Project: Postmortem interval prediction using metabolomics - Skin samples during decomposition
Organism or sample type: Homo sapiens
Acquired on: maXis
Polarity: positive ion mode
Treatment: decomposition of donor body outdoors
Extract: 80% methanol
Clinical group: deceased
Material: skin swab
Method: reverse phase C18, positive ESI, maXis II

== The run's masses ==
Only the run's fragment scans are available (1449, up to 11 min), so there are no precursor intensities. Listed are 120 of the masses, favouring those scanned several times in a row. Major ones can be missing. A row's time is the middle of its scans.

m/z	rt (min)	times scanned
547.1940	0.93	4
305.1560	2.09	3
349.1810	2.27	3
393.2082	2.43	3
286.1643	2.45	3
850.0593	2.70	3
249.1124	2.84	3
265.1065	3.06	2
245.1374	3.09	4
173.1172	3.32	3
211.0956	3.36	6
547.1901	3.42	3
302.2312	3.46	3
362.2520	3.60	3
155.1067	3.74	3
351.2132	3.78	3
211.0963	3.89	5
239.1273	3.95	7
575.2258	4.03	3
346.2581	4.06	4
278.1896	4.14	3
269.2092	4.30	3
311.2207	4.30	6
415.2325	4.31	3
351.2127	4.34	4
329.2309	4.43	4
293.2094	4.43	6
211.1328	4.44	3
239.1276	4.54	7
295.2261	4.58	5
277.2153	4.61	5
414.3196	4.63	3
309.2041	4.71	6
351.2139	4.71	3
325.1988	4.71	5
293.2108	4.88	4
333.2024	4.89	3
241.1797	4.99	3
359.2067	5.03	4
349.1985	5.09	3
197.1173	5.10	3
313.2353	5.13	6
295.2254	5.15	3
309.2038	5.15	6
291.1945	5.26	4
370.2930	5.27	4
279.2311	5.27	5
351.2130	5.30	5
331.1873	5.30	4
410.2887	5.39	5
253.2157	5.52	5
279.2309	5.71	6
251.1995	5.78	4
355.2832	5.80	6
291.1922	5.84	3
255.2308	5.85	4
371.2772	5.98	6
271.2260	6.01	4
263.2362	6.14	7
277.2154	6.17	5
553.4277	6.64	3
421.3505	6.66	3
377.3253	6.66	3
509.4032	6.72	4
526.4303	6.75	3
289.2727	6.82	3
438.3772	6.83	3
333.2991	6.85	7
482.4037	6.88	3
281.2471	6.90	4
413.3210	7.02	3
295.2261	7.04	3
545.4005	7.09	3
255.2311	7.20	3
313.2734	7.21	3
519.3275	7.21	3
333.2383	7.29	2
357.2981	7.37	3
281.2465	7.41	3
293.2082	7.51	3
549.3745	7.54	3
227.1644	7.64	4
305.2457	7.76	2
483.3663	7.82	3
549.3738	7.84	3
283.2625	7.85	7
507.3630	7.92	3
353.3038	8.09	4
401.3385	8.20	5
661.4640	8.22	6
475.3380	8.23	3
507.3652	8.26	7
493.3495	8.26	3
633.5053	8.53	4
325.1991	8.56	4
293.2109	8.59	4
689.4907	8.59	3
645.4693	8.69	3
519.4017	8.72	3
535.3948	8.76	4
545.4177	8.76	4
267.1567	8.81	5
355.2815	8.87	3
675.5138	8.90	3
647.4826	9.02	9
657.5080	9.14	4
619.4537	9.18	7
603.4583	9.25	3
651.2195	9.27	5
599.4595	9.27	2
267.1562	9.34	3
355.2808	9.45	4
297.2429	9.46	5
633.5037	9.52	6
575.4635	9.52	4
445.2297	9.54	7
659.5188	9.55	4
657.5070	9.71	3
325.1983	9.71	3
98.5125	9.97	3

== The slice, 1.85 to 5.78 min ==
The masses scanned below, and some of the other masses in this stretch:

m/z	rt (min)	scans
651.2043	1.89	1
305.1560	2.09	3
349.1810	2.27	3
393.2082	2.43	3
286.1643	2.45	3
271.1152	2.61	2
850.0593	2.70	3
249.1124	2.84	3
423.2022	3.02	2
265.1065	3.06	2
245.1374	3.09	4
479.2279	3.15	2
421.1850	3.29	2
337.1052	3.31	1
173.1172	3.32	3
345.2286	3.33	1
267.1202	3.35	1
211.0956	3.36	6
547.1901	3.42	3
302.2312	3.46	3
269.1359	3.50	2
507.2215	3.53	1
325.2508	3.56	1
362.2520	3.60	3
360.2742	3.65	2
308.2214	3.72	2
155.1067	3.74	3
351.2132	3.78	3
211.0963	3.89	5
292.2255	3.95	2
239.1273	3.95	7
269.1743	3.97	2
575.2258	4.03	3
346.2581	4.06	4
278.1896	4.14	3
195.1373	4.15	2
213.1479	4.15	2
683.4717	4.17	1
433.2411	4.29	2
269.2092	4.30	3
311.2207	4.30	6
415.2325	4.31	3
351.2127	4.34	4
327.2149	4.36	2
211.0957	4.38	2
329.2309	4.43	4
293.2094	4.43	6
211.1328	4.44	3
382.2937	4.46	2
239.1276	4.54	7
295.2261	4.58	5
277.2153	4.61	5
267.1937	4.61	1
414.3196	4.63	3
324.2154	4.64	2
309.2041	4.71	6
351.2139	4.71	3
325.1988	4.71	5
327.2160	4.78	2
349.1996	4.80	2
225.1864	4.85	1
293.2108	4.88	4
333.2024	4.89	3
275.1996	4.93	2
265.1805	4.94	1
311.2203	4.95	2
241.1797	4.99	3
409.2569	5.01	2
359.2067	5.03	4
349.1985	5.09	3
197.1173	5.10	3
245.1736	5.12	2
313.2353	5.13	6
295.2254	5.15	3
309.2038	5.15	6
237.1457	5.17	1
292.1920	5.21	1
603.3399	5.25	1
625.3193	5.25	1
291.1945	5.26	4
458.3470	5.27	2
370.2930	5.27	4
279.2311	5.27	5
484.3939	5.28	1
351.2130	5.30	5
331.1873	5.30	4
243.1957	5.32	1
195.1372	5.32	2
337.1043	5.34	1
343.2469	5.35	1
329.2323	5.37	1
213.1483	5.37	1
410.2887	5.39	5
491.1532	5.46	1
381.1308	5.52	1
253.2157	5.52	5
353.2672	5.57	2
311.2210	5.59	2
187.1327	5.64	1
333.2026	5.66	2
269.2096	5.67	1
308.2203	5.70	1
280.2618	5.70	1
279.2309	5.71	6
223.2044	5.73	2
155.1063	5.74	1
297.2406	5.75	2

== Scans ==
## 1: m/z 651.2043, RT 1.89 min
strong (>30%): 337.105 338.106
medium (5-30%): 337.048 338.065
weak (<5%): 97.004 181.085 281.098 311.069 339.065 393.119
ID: Tentative formulas, best first: C34H35O13+ 0.33; C32H36NaO13+ 0.17. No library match.

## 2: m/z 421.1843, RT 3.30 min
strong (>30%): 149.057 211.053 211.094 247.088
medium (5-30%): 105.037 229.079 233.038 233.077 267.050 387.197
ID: Composition C22H29O8+; not identified further. This ion alone may not settle the call. Much of the strong signal is not assigned to this ion.

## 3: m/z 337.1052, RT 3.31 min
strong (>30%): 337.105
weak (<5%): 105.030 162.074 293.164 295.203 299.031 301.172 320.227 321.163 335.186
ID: Ion formula probably C18H18NaO5+. This scan alone may not settle the call.

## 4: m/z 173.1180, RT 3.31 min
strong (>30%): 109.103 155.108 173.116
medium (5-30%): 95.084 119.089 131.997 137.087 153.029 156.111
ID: Ion formula probably C9H17O3+. This scan alone may not settle the call. Much of the strong signal is not assigned to this ion.

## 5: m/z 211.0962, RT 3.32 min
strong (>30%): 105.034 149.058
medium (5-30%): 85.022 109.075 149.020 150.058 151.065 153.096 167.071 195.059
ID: [M+H]+ of C11H14O4, probably 2-(2-Hydroxyethoxy)ethyl benzoate, O=C(OCCOCCO)c1ccccc1. Class: Benzene and substituted derivatives. This scan alone may not settle the call.
Possible structures for C11H14O4 [M+H]+ (probability):
2-(2-Hydroxyethoxy)ethyl benzoate, O=C(OCCOCCO)c1ccccc1 0.71
none of these 0.29
Annotated peaks:
105.034 = C7H5O+ benzoyl
149.058 = C9H9O2+ (piece *CCOC(=O)c1ccccc1)
167.071 = C9H11O3+

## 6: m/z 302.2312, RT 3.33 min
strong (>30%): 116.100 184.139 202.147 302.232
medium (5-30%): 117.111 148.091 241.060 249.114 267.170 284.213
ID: Ion formula probably C16H32NO4+. This scan alone may not settle the call. Much of the strong signal is not assigned to this ion.

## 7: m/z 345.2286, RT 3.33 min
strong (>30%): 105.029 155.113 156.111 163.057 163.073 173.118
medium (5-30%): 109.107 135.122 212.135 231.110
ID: Ion formula probably C18H33O6+. This scan alone may not settle the call. Much of the strong signal is not assigned to this ion.

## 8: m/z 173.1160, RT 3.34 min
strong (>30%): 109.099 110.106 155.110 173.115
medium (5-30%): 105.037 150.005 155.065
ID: Composition C9H17O3+; not identified further. This scan alone may not settle the call. Much of the strong signal is not assigned to this ion.

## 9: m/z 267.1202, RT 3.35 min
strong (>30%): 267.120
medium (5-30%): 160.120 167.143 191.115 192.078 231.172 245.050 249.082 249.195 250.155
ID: Ion formula probably C12H20NaO5+. This ion alone may not settle the call.

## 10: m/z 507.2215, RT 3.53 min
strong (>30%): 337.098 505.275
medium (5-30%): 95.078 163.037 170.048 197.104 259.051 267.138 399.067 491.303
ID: [M+H]+ of C27H30N4O6; probably CC(C)C(NC(=O)C(Cc1ccccc1)n1c(=O)[nH]c2ccccc2c1=O)C(=O)N1CCCC1C(=O)O or a near isomer. This scan alone may not settle the call.
Annotated peaks:
163.037 = C4H7N2O5+
267.138 = C18H19O2+

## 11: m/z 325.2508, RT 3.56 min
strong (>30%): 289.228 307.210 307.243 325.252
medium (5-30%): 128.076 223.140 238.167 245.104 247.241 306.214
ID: Precursor loses H2O to 307.243. Formula: undetermined. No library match.

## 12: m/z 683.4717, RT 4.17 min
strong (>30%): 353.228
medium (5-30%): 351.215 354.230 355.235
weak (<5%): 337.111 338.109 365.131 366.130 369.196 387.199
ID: Ion formula probably C36H68NaO10+.

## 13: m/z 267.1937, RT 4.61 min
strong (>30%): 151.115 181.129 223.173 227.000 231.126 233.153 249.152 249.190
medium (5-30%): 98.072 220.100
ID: Formula: undetermined. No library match.

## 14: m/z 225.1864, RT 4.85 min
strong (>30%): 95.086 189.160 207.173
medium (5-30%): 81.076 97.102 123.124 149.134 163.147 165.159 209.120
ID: Ion formula probably C14H25O2+. Much of the strong signal is not assigned to this ion.

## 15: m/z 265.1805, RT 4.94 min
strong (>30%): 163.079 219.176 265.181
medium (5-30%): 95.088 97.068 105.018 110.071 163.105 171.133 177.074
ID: Precursor loses CH2O2 to 219.176. Formula: undetermined. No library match.

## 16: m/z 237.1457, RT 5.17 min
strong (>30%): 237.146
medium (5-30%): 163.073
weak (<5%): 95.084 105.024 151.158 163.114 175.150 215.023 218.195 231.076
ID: Composition C12H22NaO3+; not identified further. This ion alone may not settle the call.

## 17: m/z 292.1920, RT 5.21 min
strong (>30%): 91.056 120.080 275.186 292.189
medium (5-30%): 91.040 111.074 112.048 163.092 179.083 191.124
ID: Ion formula probably C17H26NO3+. This scan alone may not settle the call. Much of the strong signal is not assigned to this ion.

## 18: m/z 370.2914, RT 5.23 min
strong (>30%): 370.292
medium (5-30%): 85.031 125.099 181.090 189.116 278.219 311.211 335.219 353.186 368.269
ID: Ion formula probably C21H40NO4+. This scan alone may not settle the call.

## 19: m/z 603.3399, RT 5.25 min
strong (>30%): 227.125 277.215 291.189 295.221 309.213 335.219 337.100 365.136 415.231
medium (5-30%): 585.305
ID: Composition C30H51O12+; not identified further. This scan alone may not settle the call. Much of the strong signal is not assigned to this ion.

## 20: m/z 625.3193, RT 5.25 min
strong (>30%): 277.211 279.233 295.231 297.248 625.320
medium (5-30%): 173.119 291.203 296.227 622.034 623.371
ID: Ion formula probably C30H50NaO12+.
Annotated peaks:
173.119 = C9H17O3+
277.211 = C16H30NaO2+
279.233 = C18H31O2+
625.320 = C30H50NaO12+ precursor

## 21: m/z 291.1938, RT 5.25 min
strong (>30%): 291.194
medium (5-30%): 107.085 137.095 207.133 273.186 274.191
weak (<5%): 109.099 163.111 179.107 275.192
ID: Ion formula probably C18H27O3+.
Annotated peaks:
107.085 = C8H11+
137.095 = C9H13O+
163.111 = C11H15O+
179.107 = C11H15O2+
273.186 = C18H25O2+
291.194 = C18H27O3+ precursor

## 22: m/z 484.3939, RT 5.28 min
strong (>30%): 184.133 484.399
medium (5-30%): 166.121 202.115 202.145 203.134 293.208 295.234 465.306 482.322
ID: Ion formula probably C28H54NO5+. This scan alone may not settle the call.

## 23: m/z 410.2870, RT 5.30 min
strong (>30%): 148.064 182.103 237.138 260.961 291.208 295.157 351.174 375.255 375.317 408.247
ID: Composition C23H40NO5+; not identified further. This scan alone may not settle the call. Much of the strong signal is not assigned to this ion.

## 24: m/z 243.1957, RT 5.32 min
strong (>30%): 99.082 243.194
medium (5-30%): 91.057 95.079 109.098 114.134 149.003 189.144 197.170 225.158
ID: Ion formula probably C14H27O3+. This scan alone may not settle the call. Much of the strong signal is not assigned to this ion.

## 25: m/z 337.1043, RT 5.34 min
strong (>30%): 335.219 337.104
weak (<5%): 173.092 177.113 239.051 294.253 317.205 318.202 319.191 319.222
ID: Ion formula probably C18H18NaO5+. This ion alone may not settle the call.

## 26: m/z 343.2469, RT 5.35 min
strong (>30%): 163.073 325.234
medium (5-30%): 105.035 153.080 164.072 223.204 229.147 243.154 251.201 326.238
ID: Ion formula probably C19H35O5+. This spectrum alone may not be enough to confirm it.

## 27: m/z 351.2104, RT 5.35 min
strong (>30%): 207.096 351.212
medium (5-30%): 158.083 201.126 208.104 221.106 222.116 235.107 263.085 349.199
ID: Ion formula probably C18H32NaO5+. This ion alone may not settle the call.

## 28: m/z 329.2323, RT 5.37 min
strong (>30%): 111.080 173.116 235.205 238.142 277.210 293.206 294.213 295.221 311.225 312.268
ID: Ion formula probably C18H33O5+. This scan alone may not settle the call. Much of the strong signal is not assigned to this ion.

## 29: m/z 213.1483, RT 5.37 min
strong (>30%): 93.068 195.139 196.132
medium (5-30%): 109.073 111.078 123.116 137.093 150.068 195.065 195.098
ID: Ion formula probably C12H21O3+.

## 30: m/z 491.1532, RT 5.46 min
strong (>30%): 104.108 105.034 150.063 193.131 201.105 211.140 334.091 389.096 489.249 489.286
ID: Small ions: 104.108 C5H14NO+. Commonly read as 104.108 (choline), though other structures fit. Formula: undetermined. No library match.

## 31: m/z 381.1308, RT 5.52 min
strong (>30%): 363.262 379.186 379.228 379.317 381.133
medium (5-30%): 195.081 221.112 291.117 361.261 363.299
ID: Ion formula probably C20H22NaO6+. This ion alone may not settle the call. Much of the strong signal is not assigned to this ion.

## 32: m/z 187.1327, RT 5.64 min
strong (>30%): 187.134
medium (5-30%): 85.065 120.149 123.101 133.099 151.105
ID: Ion formula probably C10H19O3+. This scan alone may not settle the call.

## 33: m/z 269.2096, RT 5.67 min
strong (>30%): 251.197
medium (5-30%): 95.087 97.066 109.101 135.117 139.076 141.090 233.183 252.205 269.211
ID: Ion formula probably C16H29O3+.

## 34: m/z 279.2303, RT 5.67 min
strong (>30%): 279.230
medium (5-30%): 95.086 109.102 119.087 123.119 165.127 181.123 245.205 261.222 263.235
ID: Ion formula probably C18H31O2+.

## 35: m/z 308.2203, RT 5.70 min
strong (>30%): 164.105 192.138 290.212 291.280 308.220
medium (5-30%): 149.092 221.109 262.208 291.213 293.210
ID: Ion formula probably C18H30NO3+.

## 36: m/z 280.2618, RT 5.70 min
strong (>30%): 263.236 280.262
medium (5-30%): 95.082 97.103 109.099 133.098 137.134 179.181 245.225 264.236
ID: Ion formula probably C18H34NO+.
Annotated peaks:
97.103 = C7H13+
137.134 = C10H17+
179.181 = C13H23+
245.225 = C18H29+
263.236 = C18H31O+
280.262 = C18H34NO+ precursor

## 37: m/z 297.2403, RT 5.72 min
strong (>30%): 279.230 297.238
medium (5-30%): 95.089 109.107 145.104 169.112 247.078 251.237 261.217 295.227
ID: Ion formula probably C18H33O3+.

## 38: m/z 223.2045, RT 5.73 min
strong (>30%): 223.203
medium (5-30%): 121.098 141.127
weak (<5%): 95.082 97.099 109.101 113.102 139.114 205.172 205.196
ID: Ion C15H27O+, likely [M+H]+ of C15H26O; structure open.
Possible structures for C15H26O [M+H]+ (probability):
Bisabolol, CC(C)=CCCC(C)(O)C1CC=C(C)CC1 0.11
CC(=O)C1C(C(C)C)CCC2(C)CCCC12 0.07
CC1(C)C=CCC2(C)CC(CO)C(C)(C)C12 0.05
none of these 0.77
Annotated peaks:
109.101 = C8H13+
141.127 = C9H17O+
205.196 = C15H25+
223.203 = C15H27O+ precursor

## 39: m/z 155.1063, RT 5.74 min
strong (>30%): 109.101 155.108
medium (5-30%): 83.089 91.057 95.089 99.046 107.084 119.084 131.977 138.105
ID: Ion C9H15O2+, likely [M+H]+ of C9H14O2; structure open. This scan alone may not settle the call.
Possible structures for C9H14O2 [M+H]+ (probability):
2-nonen-4-olide, CCCCCC1C=CC(=O)O1 0.39
2-butan-2-yl-2,3-dihydropyran-6-one, CCC(C)C1CC=CC(=O)O1 0.05
2-butyl-3-methyl-2H-furan-5-one, CCCCC1OC(=O)C=C1C 0.03
none of these 0.53
Annotated peaks:
99.046 = C5H7O2+
107.084 = C8H11+
109.101 = C8H13+
119.084 = C9H11+
155.108 = C9H15O2+ precursor

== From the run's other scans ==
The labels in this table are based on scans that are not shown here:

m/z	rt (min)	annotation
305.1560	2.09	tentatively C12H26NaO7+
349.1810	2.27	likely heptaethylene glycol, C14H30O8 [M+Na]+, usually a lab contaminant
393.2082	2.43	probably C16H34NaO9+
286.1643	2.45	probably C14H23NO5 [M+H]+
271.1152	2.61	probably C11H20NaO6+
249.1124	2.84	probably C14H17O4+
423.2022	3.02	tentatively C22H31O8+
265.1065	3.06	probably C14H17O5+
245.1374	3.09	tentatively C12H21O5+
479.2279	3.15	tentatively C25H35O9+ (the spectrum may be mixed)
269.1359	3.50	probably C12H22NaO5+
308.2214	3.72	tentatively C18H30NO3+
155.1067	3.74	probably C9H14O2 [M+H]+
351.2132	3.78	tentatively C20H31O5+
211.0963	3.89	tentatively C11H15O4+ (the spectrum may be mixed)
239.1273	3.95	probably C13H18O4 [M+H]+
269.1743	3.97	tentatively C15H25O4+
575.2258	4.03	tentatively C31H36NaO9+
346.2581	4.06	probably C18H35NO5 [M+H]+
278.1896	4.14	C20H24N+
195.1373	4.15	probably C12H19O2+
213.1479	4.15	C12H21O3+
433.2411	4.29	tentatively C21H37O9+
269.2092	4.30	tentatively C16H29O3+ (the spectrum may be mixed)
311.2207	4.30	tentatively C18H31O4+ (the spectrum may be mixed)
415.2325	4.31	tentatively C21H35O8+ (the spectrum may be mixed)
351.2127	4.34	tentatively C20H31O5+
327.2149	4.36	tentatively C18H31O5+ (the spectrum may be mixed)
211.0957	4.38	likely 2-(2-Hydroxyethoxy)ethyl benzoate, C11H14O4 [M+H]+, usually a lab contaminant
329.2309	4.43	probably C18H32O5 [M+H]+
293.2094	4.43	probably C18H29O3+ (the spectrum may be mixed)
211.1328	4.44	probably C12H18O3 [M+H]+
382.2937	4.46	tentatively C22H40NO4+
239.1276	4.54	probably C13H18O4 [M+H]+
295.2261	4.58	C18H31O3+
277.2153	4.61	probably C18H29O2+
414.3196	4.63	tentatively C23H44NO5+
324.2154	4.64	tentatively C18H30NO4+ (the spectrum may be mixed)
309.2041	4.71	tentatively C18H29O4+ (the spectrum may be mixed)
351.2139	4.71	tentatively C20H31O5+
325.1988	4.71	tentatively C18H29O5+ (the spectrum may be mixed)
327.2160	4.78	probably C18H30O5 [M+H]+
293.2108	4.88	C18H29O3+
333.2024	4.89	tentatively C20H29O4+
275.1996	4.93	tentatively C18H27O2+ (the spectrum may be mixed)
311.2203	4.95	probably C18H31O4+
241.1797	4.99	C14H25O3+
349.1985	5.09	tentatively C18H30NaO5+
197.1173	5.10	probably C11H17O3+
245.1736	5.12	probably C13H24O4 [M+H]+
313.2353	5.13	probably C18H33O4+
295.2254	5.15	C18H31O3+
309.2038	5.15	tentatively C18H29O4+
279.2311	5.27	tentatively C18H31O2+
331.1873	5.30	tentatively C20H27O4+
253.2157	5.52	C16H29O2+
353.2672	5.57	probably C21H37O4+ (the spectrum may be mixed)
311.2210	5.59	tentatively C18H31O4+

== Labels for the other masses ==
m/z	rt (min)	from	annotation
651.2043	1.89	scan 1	no label
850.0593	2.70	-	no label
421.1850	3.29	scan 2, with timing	probably [2M+H]+ of the molecule that gives 211.0956 (likely 2-(2-Hydroxyethoxy)ethyl benzoate), usually a lab contaminant
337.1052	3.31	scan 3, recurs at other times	tentatively C18H18NaO5+ (perhaps background, or a peak's tail)
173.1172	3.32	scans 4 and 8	tentatively C9H17O3+ (the spectrum may be mixed)
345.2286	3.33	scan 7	tentatively C18H33O6+ (the spectrum may be mixed)
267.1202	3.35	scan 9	tentatively C12H20NaO5+
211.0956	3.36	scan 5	likely 2-(2-Hydroxyethoxy)ethyl benzoate, C11H14O4 [M+H]+, usually a lab contaminant
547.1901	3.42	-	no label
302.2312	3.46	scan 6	tentatively C16H32NO4+ (the spectrum may be mixed)
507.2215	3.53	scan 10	likely CC(C)C(NC(=O)C(Cc1ccccc1)n1c(=O)[nH]c2ccccc2c1=O)C(=O)N1CCCC1C(=O)O or an isomer, C27H30N4O6 [M+H]+
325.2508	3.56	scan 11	no label
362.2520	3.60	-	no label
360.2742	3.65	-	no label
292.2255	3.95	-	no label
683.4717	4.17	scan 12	tentatively C36H68NaO10+
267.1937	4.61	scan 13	no label
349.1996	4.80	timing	probably [M+Na]+ of the molecule that gives 327.2160 (C18H30O5)
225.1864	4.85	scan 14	tentatively C14H25O2+ (the spectrum may be mixed)
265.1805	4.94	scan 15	no label
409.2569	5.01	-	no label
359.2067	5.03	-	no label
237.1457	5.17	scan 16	probably C12H22NaO3+
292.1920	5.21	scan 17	tentatively C17H26NO3+ (the spectrum may be mixed)
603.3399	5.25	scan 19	probably C30H51O12+ (the spectrum may be mixed)
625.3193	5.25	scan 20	tentatively C30H50NaO12+
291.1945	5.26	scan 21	tentatively C18H27O3+
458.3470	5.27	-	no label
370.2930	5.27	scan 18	tentatively C21H40NO4+
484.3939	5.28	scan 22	tentatively C28H54NO5+
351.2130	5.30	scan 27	tentatively C18H32NaO5+
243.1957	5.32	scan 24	tentatively C14H27O3+ (the spectrum may be mixed)
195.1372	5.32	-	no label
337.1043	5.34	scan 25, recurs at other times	tentatively C18H18NaO5+ (perhaps background, or a peak's tail)
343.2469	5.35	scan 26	tentatively C19H35O5+
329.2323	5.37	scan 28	tentatively C18H33O5+ (the spectrum may be mixed)
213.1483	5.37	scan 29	tentatively C12H21O3+
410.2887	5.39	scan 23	probably C23H40NO5+ (the spectrum may be mixed)
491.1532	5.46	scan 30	no label
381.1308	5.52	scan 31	tentatively C20H22NaO6+ (the spectrum may be mixed)
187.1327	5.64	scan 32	tentatively C10H19O3+
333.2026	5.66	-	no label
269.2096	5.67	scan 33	tentatively C16H29O3+
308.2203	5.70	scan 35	tentatively C18H30NO3+
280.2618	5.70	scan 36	tentatively C18H34NO+
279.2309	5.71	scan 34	tentatively C18H31O2+
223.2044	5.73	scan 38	probably C15H26O [M+H]+
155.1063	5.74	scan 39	probably C9H14O2 [M+H]+
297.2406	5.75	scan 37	tentatively C18H33O3+

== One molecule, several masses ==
- At 3.36 min, 2 masses probably come from one molecule, likely 2-(2-Hydroxyethoxy)ethyl benzoate (C11H14O4), usually a lab contaminant: 211.0956 [M+H]+ and 421.1850 [2M+H]+.
- At 4.78 min, 2 masses probably come from one molecule, C18H30O5: 327.2160 [M+H]+ and 349.1996 [M+Na]+.